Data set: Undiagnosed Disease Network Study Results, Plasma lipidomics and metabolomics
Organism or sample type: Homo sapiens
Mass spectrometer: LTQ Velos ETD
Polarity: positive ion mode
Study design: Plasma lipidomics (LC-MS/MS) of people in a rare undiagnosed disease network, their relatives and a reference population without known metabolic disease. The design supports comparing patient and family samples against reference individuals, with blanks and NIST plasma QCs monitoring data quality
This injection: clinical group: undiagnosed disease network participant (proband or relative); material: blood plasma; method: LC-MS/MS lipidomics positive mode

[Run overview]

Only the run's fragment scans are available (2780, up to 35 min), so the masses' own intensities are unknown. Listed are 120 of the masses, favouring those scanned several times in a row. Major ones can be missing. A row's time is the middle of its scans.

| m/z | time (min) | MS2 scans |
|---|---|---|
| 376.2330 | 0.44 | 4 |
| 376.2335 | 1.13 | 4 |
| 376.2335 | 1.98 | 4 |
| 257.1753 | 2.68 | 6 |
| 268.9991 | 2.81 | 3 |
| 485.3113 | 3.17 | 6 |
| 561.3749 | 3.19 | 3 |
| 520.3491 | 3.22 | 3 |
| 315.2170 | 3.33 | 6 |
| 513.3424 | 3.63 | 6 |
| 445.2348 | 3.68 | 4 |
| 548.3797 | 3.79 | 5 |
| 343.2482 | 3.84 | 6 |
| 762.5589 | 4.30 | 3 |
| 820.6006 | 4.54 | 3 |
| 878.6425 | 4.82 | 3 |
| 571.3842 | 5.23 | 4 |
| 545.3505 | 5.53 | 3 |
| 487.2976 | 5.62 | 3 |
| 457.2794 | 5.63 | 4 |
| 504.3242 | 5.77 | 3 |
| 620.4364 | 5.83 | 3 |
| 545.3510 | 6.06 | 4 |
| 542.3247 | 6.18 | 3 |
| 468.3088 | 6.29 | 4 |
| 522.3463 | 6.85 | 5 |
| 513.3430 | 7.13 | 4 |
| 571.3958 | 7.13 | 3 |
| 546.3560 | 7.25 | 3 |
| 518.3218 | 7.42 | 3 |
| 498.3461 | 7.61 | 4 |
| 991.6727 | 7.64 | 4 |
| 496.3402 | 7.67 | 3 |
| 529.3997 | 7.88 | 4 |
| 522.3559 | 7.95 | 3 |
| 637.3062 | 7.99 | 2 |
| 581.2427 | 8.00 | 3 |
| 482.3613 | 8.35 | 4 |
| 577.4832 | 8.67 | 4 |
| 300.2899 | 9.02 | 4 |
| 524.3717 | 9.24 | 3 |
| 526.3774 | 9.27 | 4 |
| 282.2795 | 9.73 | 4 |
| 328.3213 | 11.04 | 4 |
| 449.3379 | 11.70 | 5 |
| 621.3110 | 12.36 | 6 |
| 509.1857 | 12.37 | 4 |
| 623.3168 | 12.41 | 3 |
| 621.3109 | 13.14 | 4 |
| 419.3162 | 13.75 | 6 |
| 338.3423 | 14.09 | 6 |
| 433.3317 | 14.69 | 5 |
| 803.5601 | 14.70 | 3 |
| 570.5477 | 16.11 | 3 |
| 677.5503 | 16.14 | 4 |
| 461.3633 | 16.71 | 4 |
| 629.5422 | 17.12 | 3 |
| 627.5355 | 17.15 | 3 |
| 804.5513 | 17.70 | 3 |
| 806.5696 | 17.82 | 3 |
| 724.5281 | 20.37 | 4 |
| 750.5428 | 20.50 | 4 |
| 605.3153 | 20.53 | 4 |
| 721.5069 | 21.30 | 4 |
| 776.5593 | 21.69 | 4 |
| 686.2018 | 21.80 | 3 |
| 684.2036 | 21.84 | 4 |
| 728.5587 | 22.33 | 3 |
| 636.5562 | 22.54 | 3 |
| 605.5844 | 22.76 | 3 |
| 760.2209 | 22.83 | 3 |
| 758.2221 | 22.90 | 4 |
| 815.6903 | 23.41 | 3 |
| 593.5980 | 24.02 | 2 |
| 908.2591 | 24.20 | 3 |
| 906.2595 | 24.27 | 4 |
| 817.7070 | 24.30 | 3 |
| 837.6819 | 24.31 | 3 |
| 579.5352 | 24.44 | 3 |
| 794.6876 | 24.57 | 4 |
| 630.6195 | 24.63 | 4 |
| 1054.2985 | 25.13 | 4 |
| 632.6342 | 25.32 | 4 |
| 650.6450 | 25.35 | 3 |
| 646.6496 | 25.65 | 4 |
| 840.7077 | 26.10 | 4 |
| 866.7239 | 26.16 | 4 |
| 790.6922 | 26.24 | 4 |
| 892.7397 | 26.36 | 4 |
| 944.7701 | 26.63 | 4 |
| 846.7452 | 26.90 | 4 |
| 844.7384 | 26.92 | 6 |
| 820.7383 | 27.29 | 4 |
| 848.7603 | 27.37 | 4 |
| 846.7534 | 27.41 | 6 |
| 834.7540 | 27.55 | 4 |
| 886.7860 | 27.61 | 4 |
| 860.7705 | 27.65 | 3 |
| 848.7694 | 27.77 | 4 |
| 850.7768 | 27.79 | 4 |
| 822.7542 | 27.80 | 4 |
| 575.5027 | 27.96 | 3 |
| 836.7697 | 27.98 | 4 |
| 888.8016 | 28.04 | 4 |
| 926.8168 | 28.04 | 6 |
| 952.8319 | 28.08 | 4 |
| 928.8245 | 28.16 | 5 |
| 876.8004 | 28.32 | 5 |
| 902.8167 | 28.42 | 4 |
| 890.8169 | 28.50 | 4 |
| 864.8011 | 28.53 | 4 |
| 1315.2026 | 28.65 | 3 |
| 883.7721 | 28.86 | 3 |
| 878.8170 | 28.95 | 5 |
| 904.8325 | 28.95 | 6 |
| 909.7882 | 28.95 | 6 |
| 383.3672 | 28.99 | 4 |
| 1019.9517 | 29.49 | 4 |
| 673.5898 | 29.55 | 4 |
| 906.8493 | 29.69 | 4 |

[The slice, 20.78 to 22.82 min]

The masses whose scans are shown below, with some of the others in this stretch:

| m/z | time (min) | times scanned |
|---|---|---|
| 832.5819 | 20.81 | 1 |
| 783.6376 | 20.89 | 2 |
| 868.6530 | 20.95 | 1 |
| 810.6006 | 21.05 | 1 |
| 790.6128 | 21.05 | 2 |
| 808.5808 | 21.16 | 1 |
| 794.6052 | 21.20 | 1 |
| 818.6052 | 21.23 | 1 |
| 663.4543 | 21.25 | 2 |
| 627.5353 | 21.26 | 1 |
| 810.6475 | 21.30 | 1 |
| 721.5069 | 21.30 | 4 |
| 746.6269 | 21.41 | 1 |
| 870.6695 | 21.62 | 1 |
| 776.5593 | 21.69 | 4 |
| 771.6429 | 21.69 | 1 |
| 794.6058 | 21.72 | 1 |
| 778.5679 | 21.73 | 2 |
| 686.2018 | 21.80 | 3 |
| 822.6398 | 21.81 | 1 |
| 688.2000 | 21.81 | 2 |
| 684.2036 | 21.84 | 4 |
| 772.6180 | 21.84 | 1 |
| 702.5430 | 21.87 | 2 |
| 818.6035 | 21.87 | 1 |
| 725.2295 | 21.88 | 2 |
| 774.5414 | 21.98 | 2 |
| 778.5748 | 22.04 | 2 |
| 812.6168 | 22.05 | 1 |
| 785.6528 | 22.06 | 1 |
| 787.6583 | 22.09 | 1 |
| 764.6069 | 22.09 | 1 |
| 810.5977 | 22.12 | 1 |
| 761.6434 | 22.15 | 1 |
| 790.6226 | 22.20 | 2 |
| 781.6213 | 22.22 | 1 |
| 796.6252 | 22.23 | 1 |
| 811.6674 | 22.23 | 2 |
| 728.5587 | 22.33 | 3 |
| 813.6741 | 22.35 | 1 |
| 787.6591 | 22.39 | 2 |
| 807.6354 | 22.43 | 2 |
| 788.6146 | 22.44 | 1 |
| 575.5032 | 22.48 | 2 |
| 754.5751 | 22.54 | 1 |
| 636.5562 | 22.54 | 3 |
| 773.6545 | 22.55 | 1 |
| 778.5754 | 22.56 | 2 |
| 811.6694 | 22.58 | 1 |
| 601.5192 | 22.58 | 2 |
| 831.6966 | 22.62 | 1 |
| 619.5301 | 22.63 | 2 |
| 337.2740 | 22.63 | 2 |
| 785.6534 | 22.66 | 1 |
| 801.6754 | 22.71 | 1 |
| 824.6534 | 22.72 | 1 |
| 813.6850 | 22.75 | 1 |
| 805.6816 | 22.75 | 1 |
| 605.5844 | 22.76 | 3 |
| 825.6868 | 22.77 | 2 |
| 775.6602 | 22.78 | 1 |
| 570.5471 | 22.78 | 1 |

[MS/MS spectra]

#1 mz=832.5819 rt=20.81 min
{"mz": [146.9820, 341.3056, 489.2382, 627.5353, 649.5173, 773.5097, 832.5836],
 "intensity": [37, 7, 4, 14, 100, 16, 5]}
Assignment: Tentatively the lipid PC 38:4 (C46H84NO8P, [M+Na]+). Estimated probability 0.50.
Peaks: 146.9820 C2H5NaO4P+; 341.3056 C21H41O3+; 489.2382 C25H39NaO6P+; 773.5097 C43H75NaO8P+; 832.5836 C46H84NNaO8P+ (precursor)

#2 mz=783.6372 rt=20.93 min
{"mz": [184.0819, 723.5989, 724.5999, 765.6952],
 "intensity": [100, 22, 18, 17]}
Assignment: Tentative composition C45H88N2O6P+.

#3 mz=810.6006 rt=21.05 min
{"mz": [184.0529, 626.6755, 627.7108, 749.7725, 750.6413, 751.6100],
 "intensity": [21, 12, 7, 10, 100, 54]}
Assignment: Tentative composition C46H85NO8P+. A better scan would help confirm this. Some main peaks are unassigned, so the spectrum may be mixed.

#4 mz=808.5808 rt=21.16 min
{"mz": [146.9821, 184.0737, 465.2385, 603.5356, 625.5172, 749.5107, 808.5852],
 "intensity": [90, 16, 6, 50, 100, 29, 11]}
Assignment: Likely formula C44H84NO8P ([M+Na]+, ion C44H84NNaO8P+). Estimated probability 0.70. Class: Glycerophospholipids.
Peaks: 146.9821 C2H5NaO4P+; 465.2385 C23H39NaO6P+; 749.5107 C41H75NaO8P+; 808.5852 C44H84NNaO8P+ (precursor)

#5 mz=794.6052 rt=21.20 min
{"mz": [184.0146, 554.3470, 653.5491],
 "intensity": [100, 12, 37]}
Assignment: Tentative composition C46H85NO7P+. A better scan would help confirm this.

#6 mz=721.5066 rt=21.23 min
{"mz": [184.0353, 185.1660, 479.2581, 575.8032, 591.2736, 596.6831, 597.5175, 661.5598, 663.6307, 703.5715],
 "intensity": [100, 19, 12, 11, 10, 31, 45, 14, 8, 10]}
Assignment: Tentative composition C38H73O12+. A better scan would help confirm this.

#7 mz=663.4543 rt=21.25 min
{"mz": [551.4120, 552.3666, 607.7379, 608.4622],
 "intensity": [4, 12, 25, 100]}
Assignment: Composition C42H64O4P+; not identified further. A better scan would help confirm this. Some main peaks are unassigned, so the spectrum may be mixed.

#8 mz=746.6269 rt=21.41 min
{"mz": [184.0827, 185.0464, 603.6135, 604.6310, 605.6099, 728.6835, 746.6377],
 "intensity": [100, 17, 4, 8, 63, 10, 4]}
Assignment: Tentative composition C42H86N2O6P+. The selected precursor is its M+1 isotope peak.

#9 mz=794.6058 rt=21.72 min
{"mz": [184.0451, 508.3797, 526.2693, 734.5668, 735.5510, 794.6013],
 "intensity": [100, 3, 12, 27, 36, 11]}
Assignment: Tentative composition C46H85NO7P+.

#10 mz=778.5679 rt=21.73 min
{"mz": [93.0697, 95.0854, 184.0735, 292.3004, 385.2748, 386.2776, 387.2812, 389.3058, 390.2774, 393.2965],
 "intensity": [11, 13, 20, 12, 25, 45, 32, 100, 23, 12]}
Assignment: Tentative composition C45H79NO7P+. The selected precursor is its M+2 isotope peak. Estimated probability 0.53.

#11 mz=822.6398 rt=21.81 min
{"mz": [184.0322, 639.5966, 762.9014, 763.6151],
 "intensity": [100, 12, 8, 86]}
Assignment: Tentative composition C48H89NO7P+. A better scan would help confirm this.

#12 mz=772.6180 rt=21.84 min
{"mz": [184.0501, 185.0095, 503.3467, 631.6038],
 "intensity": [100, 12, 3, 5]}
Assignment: Tentative composition C44H87NO7P+. A better scan would help confirm this. Estimated probability 0.71.
Peaks: 631.6038 C42H79O3+

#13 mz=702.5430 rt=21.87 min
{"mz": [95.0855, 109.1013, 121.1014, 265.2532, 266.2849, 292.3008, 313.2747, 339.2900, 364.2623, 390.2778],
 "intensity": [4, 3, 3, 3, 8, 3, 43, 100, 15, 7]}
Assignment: Composition C39H77NO7P+; not identified further. Estimated probability 0.99. Class: Glycerophospholipids.
Peaks: 95.0855 C7H11+; 266.2849 C18H36N+; 313.2747 C19H37O3+; 339.2900 C21H39O3+; 390.2778 C20H41NO4P+

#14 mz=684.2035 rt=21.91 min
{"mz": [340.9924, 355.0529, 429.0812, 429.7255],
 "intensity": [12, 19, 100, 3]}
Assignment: Reads as siloxane background ion. A better scan would help confirm this. Estimated probability 0.93.

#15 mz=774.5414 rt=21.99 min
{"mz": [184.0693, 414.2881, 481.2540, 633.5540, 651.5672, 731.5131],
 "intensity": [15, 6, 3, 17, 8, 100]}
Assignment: Tentative composition C43H78NNaO7P+. A better scan would help confirm this. Some main peaks are unassigned, so the spectrum may be mixed.

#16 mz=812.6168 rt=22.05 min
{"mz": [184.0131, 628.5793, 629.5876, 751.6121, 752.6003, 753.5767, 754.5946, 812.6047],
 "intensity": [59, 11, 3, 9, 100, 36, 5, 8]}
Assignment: Composition C46H87NO8P+; not identified further. Estimated probability 0.93. Class: Glycerophospholipids. A better scan would help confirm this.
Peaks: 753.5767 C44H82O7P+

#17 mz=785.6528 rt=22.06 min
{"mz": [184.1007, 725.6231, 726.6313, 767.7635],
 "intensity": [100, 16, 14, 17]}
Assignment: Likely the lipid SM 40:2;O2 (C45H89N2O6P, [M+H]+). Estimated probability 0.77.
Peaks: 725.6231 C44H86O5P+

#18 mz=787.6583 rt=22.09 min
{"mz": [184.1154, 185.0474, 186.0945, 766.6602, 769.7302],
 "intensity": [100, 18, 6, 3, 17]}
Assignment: Tentative composition C45H90N2O6P+. The selected precursor is its M+2 isotope peak.

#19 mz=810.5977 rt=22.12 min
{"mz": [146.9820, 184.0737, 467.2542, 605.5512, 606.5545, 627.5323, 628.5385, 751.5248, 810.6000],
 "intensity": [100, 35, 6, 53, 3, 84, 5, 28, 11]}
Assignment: Tentative composition C44H86NNaO8P+. A better scan would help confirm this. Estimated probability 0.87.
Peaks: 146.9820 C2H5NaO4P+; 467.2542 C23H41NaO6P+; 751.5248 C41H77NaO8P+; 810.6000 C44H86NNaO8P+ (precursor)

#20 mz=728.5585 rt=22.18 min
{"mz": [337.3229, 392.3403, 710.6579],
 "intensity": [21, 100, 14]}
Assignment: Composition C41H79NO7P+; not identified further. Estimated probability 0.97. Class: Glycerophospholipids. A better scan would help confirm this.

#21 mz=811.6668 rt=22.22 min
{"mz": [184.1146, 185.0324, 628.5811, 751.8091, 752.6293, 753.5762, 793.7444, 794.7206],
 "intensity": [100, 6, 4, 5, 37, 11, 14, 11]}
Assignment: Tentative composition C47H92N2O6P+. A better scan would help confirm this. Some main peaks are unassigned, so the spectrum may be mixed.

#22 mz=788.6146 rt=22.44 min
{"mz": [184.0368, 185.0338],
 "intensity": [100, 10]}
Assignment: Likely the lipid PC 36:1 (C44H86NO8P, [M+H]+). Estimated probability 0.78.
Peaks: 184.0368 C4H11NO5P+

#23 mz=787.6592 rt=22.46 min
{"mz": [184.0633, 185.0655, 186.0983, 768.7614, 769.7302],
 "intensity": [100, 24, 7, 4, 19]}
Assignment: Tentatively the lipid SM 40:2;O2 (C45H89N2O6P, [M+H]+). The selected precursor is its M+2 isotope peak. Estimated probability 0.68.

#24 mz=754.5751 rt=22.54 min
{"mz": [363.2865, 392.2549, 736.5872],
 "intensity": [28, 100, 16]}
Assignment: Tentative composition C43H81NO7P+. Estimated probability 0.86. Class: Glycerophospholipids. A better scan would help confirm this.
Peaks: 392.2549 C19H39NO5P+

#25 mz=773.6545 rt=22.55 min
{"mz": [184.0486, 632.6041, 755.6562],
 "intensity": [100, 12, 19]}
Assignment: Tentative composition C44H90N2O6P+. A better scan would help confirm this.

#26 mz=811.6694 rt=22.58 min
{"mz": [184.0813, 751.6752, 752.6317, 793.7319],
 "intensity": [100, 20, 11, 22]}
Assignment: Tentative composition C47H92N2O6P+. A better scan would help confirm this.

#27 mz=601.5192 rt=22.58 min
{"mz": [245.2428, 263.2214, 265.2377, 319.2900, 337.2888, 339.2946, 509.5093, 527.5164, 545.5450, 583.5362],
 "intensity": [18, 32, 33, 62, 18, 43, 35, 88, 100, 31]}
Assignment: Tentative composition C39H69O4+.

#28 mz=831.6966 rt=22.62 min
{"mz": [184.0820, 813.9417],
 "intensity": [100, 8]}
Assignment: Tentative composition C47H96N2O7P+. Another ion of the same compound would help confirm this.

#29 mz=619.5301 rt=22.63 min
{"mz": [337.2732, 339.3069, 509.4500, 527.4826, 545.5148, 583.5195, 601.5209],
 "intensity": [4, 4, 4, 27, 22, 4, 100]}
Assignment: Likely formula C39H70O5 ([M+H]+, ion C39H71O5+). A better scan would help confirm this. Estimated probability 0.79.
Peaks: 337.2732 C21H37O3+; 527.4826 C36H63O2+; 601.5209 C39H69O4+

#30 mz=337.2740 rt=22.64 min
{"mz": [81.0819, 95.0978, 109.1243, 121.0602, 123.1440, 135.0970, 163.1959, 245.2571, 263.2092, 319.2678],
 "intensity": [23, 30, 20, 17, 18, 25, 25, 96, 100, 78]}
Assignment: Tentative composition C21H37O3+.

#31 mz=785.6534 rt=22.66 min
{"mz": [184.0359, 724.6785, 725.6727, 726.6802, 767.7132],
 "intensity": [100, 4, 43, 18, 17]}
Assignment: Tentative composition C45H90N2O6P+.

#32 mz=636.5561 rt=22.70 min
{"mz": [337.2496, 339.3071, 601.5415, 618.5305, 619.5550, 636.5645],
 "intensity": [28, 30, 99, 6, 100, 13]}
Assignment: Tentative composition C39H74NO5+. A better scan would help confirm this. Estimated probability 0.82.
Peaks: 601.5415 C39H71NO3+•; 619.5550 C39H73NO4+•

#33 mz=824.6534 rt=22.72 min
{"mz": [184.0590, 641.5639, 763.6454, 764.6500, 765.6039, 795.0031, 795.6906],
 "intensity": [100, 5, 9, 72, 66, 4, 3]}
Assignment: Tentative composition C48H91NO7P+. A better scan would help confirm this.

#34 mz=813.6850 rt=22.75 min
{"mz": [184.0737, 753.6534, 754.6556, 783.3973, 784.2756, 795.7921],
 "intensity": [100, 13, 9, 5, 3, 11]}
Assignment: sphingomyelin; SM 42:2;O2; C47H93N2O6P; [M+H]+.
Peaks: 184.0737 C5H15NO4P+; 753.6534 C46H90O5P+

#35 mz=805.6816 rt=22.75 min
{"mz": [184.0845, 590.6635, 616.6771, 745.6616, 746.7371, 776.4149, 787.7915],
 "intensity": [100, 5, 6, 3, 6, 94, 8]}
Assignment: Tentative composition C45H94N2O7P+. A better scan would help confirm this. Estimated probability 0.71.
Peaks: 184.0845 C8H12N2O3+•; 590.6635 C41H84N+; 616.6771 C43H86N+

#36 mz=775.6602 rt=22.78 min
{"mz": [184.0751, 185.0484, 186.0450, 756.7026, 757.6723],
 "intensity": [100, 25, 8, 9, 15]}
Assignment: Tentatively the lipid SM 39:1;O2 (C44H89N2O6P, [M+H]+). The selected precursor is its M+2 isotope peak. Estimated probability 0.58.

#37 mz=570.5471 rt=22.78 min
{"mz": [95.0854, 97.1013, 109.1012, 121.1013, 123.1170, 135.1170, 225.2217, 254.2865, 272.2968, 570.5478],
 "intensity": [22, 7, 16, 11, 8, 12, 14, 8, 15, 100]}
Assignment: Tentative composition C35H72NO4+. A better scan would help confirm this. Estimated probability 0.70.
Peaks: 95.0854 C7H11+; 97.1013 C7H13+; 109.1012 C8H13+; 121.1013 C9H13+; 123.1170 C9H15+; 135.1170 C10H15+; 225.2217 C15H29O+; 570.5478 C35H72NO4+ (precursor)

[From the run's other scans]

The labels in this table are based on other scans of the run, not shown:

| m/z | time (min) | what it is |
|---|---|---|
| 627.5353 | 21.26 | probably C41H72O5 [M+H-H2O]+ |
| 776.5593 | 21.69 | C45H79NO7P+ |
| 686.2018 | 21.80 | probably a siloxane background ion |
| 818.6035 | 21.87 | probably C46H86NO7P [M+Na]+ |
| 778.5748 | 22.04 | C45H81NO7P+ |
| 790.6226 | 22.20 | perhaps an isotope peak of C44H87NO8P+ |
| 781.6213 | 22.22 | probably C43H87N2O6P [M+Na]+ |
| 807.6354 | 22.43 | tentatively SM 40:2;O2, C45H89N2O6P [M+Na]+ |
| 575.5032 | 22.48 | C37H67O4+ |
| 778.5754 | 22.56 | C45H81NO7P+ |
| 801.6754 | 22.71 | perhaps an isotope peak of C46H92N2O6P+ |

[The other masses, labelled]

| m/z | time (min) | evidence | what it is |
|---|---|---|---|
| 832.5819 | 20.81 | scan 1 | tentatively PC 38:4, C46H84NO8P [M+Na]+ |
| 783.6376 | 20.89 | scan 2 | tentatively C45H88N2O6P+ |
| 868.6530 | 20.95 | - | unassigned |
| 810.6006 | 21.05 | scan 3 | tentatively C46H85NO8P+ (the spectrum may be mixed) |
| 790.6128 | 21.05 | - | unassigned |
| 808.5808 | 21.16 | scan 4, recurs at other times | probably C44H84NO8P [M+Na]+ (perhaps background, or a peak's tail) |
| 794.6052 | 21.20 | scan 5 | tentatively C46H85NO7P+ |
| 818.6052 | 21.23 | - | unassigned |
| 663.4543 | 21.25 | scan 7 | probably C42H64O4P+ (the spectrum may be mixed) |
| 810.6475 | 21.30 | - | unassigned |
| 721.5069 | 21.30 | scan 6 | tentatively C38H73O12+ |
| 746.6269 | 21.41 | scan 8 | perhaps an isotope peak of C42H86N2O6P+ |
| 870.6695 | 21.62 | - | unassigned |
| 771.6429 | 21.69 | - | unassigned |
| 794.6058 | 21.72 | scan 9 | tentatively C46H85NO7P+ |
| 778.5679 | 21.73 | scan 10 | perhaps an isotope peak of C45H79NO7P+ |
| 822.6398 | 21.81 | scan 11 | tentatively C48H89NO7P+ |
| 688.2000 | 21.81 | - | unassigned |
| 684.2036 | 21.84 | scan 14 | probably a siloxane background ion |
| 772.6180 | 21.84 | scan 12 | tentatively C44H87NO7P+ |
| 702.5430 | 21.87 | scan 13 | C39H77NO7P+ |
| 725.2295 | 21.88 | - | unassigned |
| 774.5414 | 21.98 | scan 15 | tentatively C43H78NNaO7P+ (the spectrum may be mixed) |
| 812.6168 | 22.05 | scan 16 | probably C46H87NO8P+ |
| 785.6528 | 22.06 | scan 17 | likely SM 40:2;O2, C45H89N2O6P [M+H]+ |
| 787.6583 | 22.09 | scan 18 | perhaps an isotope peak of C45H90N2O6P+ |
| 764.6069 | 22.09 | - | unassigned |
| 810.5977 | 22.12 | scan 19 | tentatively C44H86NNaO8P+ |
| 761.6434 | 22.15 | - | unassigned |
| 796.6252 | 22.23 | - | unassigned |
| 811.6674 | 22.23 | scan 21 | tentatively C47H92N2O6P+ (the spectrum may be mixed) |
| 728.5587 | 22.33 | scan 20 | probably C41H79NO7P+ |
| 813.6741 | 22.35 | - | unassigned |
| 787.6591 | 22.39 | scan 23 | perhaps an isotope peak of C45H90N2O6P+ |
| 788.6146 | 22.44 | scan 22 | likely PC 36:1, C44H86NO8P [M+H]+ |
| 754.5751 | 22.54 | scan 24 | tentatively C43H81NO7P+ |
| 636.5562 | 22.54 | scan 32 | tentatively C39H74NO5+ |
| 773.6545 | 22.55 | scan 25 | tentatively C44H90N2O6P+ |
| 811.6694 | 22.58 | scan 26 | tentatively C47H92N2O6P+ |
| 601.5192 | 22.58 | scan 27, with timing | probably [M+H-H2O]+ of the molecule that gives 619.5301 (C39H70O5) |
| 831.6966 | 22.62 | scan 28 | tentatively C47H96N2O7P+ |
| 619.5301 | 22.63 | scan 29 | probably C39H70O5 [M+H]+ |
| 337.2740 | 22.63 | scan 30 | tentatively C21H37O3+ |
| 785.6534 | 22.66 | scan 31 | tentatively C45H90N2O6P+ |
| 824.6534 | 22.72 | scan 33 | tentatively C48H91NO7P+ |
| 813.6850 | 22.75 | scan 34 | SM 42:2;O2, C47H93N2O6P [M+H]+ |
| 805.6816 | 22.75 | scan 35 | tentatively C45H94N2O7P+ |
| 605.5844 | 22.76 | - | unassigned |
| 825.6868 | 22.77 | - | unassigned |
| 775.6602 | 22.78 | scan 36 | perhaps an isotope peak of C44H90N2O6P+ |
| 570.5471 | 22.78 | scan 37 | tentatively C35H72NO4+ |

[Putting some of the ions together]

- At 22.63 min, 2 masses probably come from one molecule, C39H70O5: 619.5301 [M+H]+ and 601.5192 [M+H-H2O]+.